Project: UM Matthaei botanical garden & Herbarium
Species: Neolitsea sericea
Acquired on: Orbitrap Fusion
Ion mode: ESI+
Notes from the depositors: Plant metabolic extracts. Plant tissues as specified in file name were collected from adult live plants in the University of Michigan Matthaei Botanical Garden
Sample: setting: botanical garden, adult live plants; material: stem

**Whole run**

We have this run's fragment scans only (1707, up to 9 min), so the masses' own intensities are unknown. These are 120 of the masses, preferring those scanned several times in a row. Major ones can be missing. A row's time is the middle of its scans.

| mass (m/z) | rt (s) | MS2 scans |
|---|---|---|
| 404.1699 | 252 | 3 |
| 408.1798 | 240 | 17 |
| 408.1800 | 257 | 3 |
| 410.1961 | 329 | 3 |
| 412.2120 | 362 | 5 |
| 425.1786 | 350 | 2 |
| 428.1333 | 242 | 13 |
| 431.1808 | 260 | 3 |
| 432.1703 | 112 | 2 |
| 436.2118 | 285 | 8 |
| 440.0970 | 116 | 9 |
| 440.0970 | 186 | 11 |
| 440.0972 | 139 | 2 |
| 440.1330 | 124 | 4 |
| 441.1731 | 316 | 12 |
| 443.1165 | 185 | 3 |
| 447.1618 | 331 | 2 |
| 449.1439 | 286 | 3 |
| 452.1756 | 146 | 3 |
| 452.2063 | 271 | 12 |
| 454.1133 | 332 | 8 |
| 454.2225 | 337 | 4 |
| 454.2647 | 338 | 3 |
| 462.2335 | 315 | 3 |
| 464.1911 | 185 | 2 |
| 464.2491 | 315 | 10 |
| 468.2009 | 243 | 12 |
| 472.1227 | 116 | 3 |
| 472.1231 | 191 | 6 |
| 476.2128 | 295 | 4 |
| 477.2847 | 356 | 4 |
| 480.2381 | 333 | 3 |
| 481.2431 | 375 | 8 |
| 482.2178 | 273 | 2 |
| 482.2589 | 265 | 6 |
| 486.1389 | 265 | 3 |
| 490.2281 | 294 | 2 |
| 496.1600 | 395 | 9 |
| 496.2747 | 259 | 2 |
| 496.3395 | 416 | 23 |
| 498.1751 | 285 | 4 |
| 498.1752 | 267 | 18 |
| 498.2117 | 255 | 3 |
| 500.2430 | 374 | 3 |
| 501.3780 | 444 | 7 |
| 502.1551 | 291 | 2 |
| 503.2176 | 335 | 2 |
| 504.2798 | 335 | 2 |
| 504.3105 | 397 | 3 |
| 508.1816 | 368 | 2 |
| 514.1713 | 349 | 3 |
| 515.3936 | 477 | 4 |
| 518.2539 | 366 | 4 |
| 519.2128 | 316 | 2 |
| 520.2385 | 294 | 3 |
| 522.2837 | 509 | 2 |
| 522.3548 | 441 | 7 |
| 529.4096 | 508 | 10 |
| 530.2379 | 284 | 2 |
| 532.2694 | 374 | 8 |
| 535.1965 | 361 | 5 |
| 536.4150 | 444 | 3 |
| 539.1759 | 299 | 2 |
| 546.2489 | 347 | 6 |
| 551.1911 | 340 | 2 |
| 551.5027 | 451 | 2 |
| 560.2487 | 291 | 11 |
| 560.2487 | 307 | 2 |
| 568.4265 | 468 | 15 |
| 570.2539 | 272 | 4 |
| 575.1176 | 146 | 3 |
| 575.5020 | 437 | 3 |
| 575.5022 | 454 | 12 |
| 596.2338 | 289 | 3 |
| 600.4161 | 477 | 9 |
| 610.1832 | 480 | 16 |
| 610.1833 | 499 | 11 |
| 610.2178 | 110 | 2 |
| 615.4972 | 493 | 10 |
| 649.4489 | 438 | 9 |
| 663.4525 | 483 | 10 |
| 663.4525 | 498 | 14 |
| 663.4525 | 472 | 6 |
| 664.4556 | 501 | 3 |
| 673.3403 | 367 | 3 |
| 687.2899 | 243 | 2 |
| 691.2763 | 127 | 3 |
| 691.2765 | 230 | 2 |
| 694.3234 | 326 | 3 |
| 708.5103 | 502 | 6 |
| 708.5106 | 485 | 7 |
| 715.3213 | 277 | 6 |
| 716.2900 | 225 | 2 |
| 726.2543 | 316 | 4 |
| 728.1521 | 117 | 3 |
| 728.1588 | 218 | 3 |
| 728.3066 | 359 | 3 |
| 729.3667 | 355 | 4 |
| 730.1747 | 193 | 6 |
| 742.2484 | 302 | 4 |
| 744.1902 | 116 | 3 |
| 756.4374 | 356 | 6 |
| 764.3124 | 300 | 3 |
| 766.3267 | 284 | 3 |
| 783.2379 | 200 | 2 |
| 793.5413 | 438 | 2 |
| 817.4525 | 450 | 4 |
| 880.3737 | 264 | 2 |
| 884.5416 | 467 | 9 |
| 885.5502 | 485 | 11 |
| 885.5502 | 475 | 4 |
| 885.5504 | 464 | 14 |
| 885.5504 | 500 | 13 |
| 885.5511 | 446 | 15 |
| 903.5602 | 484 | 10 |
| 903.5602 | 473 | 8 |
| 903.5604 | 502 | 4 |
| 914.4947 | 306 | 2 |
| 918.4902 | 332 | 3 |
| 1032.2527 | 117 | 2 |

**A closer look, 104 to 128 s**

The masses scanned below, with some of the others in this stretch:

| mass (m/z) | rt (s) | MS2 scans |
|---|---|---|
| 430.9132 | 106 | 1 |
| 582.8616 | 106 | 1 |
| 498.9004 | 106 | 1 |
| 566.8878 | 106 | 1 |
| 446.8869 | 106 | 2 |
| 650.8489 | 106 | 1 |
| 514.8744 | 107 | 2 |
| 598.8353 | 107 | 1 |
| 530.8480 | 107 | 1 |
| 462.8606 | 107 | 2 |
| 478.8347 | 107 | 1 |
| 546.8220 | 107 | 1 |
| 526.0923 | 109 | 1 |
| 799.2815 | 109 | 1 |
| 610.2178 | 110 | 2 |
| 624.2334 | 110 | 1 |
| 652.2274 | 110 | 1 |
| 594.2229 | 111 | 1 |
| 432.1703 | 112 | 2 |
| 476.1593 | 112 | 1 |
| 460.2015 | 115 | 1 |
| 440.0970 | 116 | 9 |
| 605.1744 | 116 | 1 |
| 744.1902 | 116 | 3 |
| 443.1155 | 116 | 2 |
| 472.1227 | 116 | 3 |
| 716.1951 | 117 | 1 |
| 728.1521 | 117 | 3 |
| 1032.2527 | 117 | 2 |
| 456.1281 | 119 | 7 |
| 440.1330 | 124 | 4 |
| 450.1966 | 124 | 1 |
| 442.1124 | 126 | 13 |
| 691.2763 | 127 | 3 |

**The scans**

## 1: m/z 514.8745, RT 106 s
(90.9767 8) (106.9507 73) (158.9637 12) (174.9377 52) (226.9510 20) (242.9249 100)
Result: Reads as inorganic or metal-containing ion. (p = 0.80)

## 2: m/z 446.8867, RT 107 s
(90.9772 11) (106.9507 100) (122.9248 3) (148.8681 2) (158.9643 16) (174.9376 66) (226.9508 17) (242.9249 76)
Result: Reads as inorganic or metal-containing ion. (p = 0.80)

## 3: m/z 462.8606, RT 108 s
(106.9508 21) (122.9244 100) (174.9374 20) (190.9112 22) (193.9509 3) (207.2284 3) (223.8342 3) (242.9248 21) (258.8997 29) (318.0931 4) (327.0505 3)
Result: Reads as inorganic or metal-containing ion. (p = 0.80)

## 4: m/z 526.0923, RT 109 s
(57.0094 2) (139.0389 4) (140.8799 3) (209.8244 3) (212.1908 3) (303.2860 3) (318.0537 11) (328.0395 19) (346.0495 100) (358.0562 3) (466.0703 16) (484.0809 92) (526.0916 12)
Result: Neutral losses: C2H2O to 484.0809, C2H4O2 to 466.0703.

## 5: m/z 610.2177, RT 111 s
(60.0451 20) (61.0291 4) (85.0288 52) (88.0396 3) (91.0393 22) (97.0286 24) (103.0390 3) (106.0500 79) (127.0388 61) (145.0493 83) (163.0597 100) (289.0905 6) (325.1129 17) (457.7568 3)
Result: Tentative formulas, best first: C34H32N3O8+, score 0.12. Fragments with one fitting formula: 127.0388 C6H7O3+, 106.0500 C3H8NO3+, 97.0286 C5H5O2+, 91.0393 C3H7O3+, 85.0288 C4H5O2+.

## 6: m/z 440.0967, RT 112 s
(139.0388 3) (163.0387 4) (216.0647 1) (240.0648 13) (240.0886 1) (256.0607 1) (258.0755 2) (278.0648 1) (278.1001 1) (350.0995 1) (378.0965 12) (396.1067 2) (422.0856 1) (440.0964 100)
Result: Ion formula probably C22H18NO9+. (p = 0.82).
Peaks: 440.0964 precursor | 422.0856 C22H16NO8+ loss of H2O | 396.1067 C21H18NO7+ loss of CO2 | 378.0965 C21H16NO6+ loss of CH2O3 | 278.0648 C13H12NO6+ loss of C9H6O3 | 258.0755 C14H12NO4+ loss of C8H6O5 | 256.0607 C14H10NO4+ loss of C8H8O5 | 240.0648 C14H10NO3+ | 216.0647 C12H10NO3+ | 163.0387 C9H7O3+ | 139.0388 C7H7O3+

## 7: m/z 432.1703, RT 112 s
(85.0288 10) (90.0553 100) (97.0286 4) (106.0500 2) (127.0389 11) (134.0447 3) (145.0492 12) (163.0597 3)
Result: Tentative formulas, best first: C15H30NO13+, score 0.89. Assuming C15H30NO13+: assigned ions: 145.0492 C6H9O4+, 127.0389 C6H7O3+, 97.0286 C5H5O2+, 85.0288 C4H5O2+.

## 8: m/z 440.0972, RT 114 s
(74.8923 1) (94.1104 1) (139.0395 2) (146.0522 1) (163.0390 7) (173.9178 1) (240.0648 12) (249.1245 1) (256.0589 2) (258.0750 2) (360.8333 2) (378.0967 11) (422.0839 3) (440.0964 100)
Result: Ion formula probably C22H18NO9+. (p = 0.82).
Peaks: 440.0964 precursor | 378.0967 C21H16NO6+ loss of CH2O3 | 258.0750 C14H12NO4+ loss of C8H6O5 | 240.0648 C14H10NO3+ | 163.0390 C9H7O3+ | 139.0395 C7H7O3+

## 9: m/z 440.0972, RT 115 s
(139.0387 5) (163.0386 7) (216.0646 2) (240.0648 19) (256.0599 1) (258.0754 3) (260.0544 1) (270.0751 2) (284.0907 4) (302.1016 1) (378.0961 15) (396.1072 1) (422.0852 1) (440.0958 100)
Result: Ion formula probably C22H18NO9+. (p = 0.82).
Peaks: 440.0958 precursor | 422.0852 C22H16NO8+ loss of H2O | 396.1072 C21H18NO7+ loss of CO2 | 378.0961 C21H16NO6+ loss of CH2O3 | 284.0907 C16H14NO4+ loss of C6H4O5 | 270.0751 C15H12NO4+ loss of C7H6O5 | 260.0544 C13H10NO5+ loss of C9H8O4 | 258.0754 C14H12NO4+ loss of C8H6O5 | 256.0599 C14H10NO4+ loss of C8H8O5 | 240.0648 C14H10NO3+ | 216.0646 C12H10NO3+ | 163.0386 C9H7O3+ | 139.0387 C7H7O3+

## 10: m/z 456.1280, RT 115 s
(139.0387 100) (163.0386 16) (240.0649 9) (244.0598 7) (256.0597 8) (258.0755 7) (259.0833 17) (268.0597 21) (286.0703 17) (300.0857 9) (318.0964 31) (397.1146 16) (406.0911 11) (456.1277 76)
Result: Ion formula probably C23H22NO9+. (p = 0.66).
Peaks: 456.1277 precursor | 406.0911 C22H16NO7+ | 397.1146 C21H19NO7+• | 318.0964 C16H16NO6+ loss of C7H6O3 | 300.0857 C16H14NO5+ loss of C7H8O4 | 286.0703 C15H12NO5+ loss of C8H10O4 | 268.0597 C15H10NO4+ loss of C8H12O5 | 259.0833 C14H13NO4+• | 258.0755 C14H12NO4+ loss of C9H10O5 | 256.0597 C14H10NO4+ | 244.0598 C13H10NO4+ | 240.0649 C14H10NO3+ | 163.0386 C9H7O3+ | 139.0387 C7H7O3+

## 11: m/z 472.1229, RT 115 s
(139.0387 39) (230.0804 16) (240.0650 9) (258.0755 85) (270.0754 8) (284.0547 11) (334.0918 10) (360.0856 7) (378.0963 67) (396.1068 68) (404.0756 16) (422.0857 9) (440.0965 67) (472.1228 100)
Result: Composition C23H22NO10+; not identified further. (p = 0.96). Likely class: Flavonoids.
Peaks: 472.1228 precursor | 440.0965 C22H18NO9+ loss of CH4O | 422.0857 C22H16NO8+ | 404.0756 C22H14NO7+ | 396.1068 C21H18NO7+ loss of C2H4O3 | 378.0963 C21H16NO6+ loss of C2H6O4 | 360.0856 C21H14NO5+ | 334.0918 C16H16NO7+ loss of C7H6O3 | 284.0547 C15H10NO5+ loss of C8H12O5 | 270.0754 C15H12NO4+ | 258.0755 C14H12NO4+ | 240.0650 C14H10NO3+ | 230.0804 C13H12NO3+ | 139.0387 C7H7O3+

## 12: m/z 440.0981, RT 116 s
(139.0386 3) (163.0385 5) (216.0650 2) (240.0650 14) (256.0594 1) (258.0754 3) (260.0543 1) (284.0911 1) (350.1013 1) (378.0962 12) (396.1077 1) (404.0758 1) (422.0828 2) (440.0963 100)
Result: Ion formula probably C22H18NO9+. (p = 0.82).
Peaks: 440.0963 precursor | 404.0758 C22H14NO7+ loss of 2 H2O | 396.1077 C21H18NO7+ loss of CO2 | 378.0962 C21H16NO6+ loss of CH2O3 | 350.1013 C20H16NO5+ loss of C2H2O4 | 284.0911 C16H14NO4+ loss of C6H4O5 | 260.0543 C13H10NO5+ loss of C9H8O4 | 258.0754 C14H12NO4+ loss of C8H6O5 | 256.0594 C14H10NO4+ loss of C8H8O5 | 240.0650 C14H10NO3+ | 216.0650 C12H10NO3+ | 163.0385 C9H7O3+ | 139.0386 C7H7O3+

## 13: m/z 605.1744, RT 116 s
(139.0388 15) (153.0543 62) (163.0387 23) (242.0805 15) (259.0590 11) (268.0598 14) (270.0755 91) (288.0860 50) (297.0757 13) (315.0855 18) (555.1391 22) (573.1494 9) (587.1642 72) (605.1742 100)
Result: Tentative formulas, best first: C31H29N2O11+, score 0.18. Neutral losses: H2O to 587.1642. Fragments with one fitting formula: 153.0543 C8H9O3+, 139.0388 C7H7O3+.

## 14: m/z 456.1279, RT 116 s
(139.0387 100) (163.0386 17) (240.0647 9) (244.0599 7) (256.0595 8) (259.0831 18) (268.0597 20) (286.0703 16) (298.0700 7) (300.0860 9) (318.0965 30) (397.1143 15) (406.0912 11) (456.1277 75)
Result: Ion formula probably C23H22NO9+. (p = 0.66).
Peaks: 456.1277 precursor | 406.0912 C22H16NO7+ | 397.1143 C21H19NO7+• | 318.0965 C16H16NO6+ loss of C7H6O3 | 300.0860 C16H14NO5+ loss of C7H8O4 | 298.0700 C16H12NO5+ loss of C7H10O4 | 286.0703 C15H12NO5+ loss of C8H10O4 | 268.0597 C15H10NO4+ loss of C8H12O5 | 259.0831 C14H13NO4+• | 256.0595 C14H10NO4+ | 244.0599 C13H10NO4+ | 240.0647 C14H10NO3+ | 163.0386 C9H7O3+ | 139.0387 C7H7O3+

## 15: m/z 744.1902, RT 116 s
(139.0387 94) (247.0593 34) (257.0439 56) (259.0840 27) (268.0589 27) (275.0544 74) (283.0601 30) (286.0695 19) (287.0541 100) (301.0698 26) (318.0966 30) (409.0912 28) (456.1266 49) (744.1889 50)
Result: Tentative formulas, best first: C38H34NO15+, score 0.67. The first would be C38H33NO15 as [M+H]+. Assuming C38H34NO15+: fragment formulas: 456.1266 C23H22NO9+, 409.0912 C22H17O8+, 318.0966 C16H16NO6+, 301.0698 C16H13O6+, 287.0541 C15H11O6+, 286.0695 C15H12NO5+, 283.0601 C16H11O5+, 275.0544 C14H11O6+, 257.0439 C14H9O5+, 247.0593 C13H11O5+, 139.0387 C7H7O3+.

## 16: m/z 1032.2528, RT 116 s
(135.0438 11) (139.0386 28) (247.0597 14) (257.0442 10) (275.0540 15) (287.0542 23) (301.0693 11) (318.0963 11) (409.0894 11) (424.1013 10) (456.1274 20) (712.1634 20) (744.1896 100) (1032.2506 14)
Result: Fragments with one fitting formula: 139.0386 C7H7O3+.

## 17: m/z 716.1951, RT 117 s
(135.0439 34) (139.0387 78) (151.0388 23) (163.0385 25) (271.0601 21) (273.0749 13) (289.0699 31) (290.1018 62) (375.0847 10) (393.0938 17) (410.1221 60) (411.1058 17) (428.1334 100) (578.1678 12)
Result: Likely formula C37H33NO14 ([M+H]+, ion C37H34NO14+). (p = 0.71).
Peaks: 428.1334 C22H22NO8+ | 411.1058 C22H19O8+ | 410.1221 C22H20NO7+ | 375.0847 C22H15O6+ | 290.1018 C15H16NO5+ | 289.0699 C15H13O6+ | 273.0749 C15H13O5+ | 271.0601 C15H11O5+ | 163.0385 C9H7O3+ | 151.0388 C8H7O3+ | 139.0387 C7H7O3+ | 135.0439 C8H7O2+

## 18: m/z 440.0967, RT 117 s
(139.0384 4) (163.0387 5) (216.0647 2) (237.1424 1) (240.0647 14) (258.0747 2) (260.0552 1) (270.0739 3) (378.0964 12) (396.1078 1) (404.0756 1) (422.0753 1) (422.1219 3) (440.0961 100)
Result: Ion formula probably C22H18NO9+. (p = 0.82).
Peaks: 440.0961 precursor | 404.0756 C22H14NO7+ loss of 2 H2O | 396.1078 C21H18NO7+ loss of CO2 | 378.0964 C21H16NO6+ loss of CH2O3 | 260.0552 C13H10NO5+ loss of C9H8O4 | 240.0647 C14H10NO3+ | 216.0647 C12H10NO3+ | 163.0387 C9H7O3+ | 139.0384 C7H7O3+

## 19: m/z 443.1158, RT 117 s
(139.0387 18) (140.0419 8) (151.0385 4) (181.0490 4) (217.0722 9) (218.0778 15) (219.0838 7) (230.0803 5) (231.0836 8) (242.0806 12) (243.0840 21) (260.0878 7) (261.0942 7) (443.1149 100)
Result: Ion formula probably C17H24NaO12+. A better scan would help confirm this. (p = 0.72).
Candidates for C17H24O12 [M+Na]+, with the chance of each: Cc1oc(=O)ccc1OC1OC(COC2OCC(O)(CO)C2O)C(O)C(O)C1O: 0.29 | Cc1occc(=O)c1OC1OC(COC2OCC(O)(CO)C2O)C(O)C(O)C1O: 0.06 | something else: 0.65
Peaks: 443.1149 precursor | 261.0942 C9H18NaO7+ loss of C8H6O5 | 260.0878 C11H16O7+• | 243.0840 C9H16NaO6+ | 231.0836 C8H16NaO6+ | 181.0490 C9H9O4+ | 151.0385 C8H7O3+ | 139.0387 C7H7O3+

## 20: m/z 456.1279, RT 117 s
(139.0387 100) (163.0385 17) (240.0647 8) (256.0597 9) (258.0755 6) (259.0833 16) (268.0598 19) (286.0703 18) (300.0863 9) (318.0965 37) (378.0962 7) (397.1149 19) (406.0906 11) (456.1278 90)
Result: Ion formula probably C23H22NO9+. (p = 0.66).
Peaks: 456.1278 precursor | 406.0906 C22H16NO7+ | 397.1149 C21H19NO7+• | 378.0962 C21H16NO6+ loss of C2H6O3 | 318.0965 C16H16NO6+ loss of C7H6O3 | 300.0863 C16H14NO5+ loss of C7H8O4 | 286.0703 C15H12NO5+ loss of C8H10O4 | 268.0598 C15H10NO4+ loss of C8H12O5 | 259.0833 C14H13NO4+• | 258.0755 C14H12NO4+ loss of C9H10O5 | 256.0597 C14H10NO4+ | 240.0647 C14H10NO3+ | 163.0385 C9H7O3+ | 139.0387 C7H7O3+

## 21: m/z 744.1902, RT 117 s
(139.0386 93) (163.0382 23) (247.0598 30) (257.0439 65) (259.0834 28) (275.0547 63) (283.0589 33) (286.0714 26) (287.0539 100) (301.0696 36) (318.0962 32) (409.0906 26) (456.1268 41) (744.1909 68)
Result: Tentative formulas, best first: C38H34NO15+, score 0.67. The first would be C38H33NO15 as [M+H]+. Assuming C38H34NO15+: assigned product ions: 456.1268 C23H22NO9+, 409.0906 C22H17O8+, 318.0962 C16H16NO6+, 301.0696 C16H13O6+, 287.0539 C15H11O6+, 286.0714 C15H12NO5+, 283.0589 C16H11O5+, 275.0547 C14H11O6+, 257.0439 C14H9O5+, 247.0598 C13H11O5+, 163.0382 C9H7O3+, 139.0386 C7H7O3+.

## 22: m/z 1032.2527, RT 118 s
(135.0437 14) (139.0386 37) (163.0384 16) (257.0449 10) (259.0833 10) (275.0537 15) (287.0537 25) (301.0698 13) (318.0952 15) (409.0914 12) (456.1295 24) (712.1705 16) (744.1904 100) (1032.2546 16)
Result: Fragments with one fitting formula: 139.0386 C7H7O3+.

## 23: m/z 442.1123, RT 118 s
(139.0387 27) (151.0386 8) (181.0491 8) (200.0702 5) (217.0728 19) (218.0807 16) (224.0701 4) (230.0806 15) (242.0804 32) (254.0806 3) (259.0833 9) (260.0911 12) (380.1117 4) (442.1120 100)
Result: Reads as calcium adduct ion (CaC16H24N3O9+). (p = 0.57)

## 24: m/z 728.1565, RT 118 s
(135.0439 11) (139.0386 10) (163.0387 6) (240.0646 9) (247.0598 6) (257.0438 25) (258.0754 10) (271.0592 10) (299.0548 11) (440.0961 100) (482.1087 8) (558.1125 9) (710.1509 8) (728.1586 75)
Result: Tentative formulas, best first: C32H30N3O17+, score 0.46. Fragments with one fitting formula: 139.0386 C7H7O3+.

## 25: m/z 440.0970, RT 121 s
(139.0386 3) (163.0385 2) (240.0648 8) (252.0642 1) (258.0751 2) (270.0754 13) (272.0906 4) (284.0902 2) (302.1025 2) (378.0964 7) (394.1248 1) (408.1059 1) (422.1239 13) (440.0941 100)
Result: Fragments with one fitting formula: 139.0386 C7H7O3+.

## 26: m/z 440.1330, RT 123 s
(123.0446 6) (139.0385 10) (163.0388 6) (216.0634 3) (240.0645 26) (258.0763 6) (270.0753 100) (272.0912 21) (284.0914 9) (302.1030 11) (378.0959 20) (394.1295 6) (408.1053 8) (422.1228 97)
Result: Likely formula C23H21NO8 ([M+H]+, ion C23H22NO8+). (p = 0.71).
Peaks: 422.1228 C23H20NO7+ loss of H2O | 394.1295 C22H20NO6+ loss of CH2O2 | 378.0959 C21H16NO6+ loss of C2H6O2 | 302.1030 C16H16NO5+ loss of C7H6O3 | 284.0914 C16H14NO4+ loss of C7H8O4 | 272.0912 C15H14NO4+ loss of C8H8O4 | 270.0753 C15H12NO4+ loss of C8H10O4 | 258.0763 C14H12NO4+ loss of C9H10O4 | 240.0645 C14H10NO3+ | 163.0388 C9H7O3+ | 139.0385 C7H7O3+ | 123.0446 C7H7O2+

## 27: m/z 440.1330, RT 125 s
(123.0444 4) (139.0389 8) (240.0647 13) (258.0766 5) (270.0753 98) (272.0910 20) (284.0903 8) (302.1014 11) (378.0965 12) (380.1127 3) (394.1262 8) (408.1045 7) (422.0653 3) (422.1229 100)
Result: Likely formula C23H21NO8 ([M+H]+, ion C23H22NO8+). (p = 0.71).
Peaks: 422.1229 C23H20NO7+ loss of H2O | 378.0965 C21H16NO6+ loss of C2H6O2 | 302.1014 C16H16NO5+ loss of C7H6O3 | 272.0910 C15H14NO4+ loss of C8H8O4 | 270.0753 C15H12NO4+ loss of C8H10O4 | 258.0766 C14H12NO4+ loss of C9H10O4 | 240.0647 C14H10NO3+ | 139.0389 C7H7O3+

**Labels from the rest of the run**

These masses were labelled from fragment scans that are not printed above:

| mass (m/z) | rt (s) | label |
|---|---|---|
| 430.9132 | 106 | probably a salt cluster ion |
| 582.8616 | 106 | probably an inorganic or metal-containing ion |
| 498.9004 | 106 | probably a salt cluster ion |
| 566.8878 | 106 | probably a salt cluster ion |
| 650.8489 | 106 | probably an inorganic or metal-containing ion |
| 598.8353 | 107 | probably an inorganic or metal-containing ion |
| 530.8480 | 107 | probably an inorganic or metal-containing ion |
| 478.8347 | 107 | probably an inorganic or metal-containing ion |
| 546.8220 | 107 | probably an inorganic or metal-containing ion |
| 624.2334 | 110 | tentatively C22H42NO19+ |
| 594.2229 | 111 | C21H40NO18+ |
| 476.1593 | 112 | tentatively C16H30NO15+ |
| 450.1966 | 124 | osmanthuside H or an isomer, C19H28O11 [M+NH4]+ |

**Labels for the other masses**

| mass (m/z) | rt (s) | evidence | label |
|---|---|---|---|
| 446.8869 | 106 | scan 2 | probably an inorganic or metal-containing ion |
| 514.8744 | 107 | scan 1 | probably an inorganic or metal-containing ion |
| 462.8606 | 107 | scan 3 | probably an inorganic or metal-containing ion |
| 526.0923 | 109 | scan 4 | unlabelled |
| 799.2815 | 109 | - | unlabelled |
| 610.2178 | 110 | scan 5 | unlabelled |
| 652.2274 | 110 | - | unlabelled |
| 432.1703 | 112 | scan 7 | unlabelled |
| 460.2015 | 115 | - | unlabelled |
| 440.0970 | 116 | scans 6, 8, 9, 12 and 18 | tentatively C22H18NO9+ |
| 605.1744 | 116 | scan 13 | unlabelled |
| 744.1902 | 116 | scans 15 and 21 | unlabelled |
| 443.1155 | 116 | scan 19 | tentatively C17H24NaO12+ |
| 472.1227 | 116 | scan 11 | C23H22NO10+ |
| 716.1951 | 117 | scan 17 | probably C37H33NO14 [M+H]+ |
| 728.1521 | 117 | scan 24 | unlabelled |
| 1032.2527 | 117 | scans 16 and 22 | unlabelled |
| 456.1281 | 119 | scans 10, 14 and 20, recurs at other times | tentatively C23H22NO9+ (perhaps background, or a peak's tail) |
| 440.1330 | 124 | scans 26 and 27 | probably C23H21NO8 [M+H]+ |
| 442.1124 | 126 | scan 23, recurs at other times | probably a calcium adduct ion (perhaps background, or a peak's tail) |
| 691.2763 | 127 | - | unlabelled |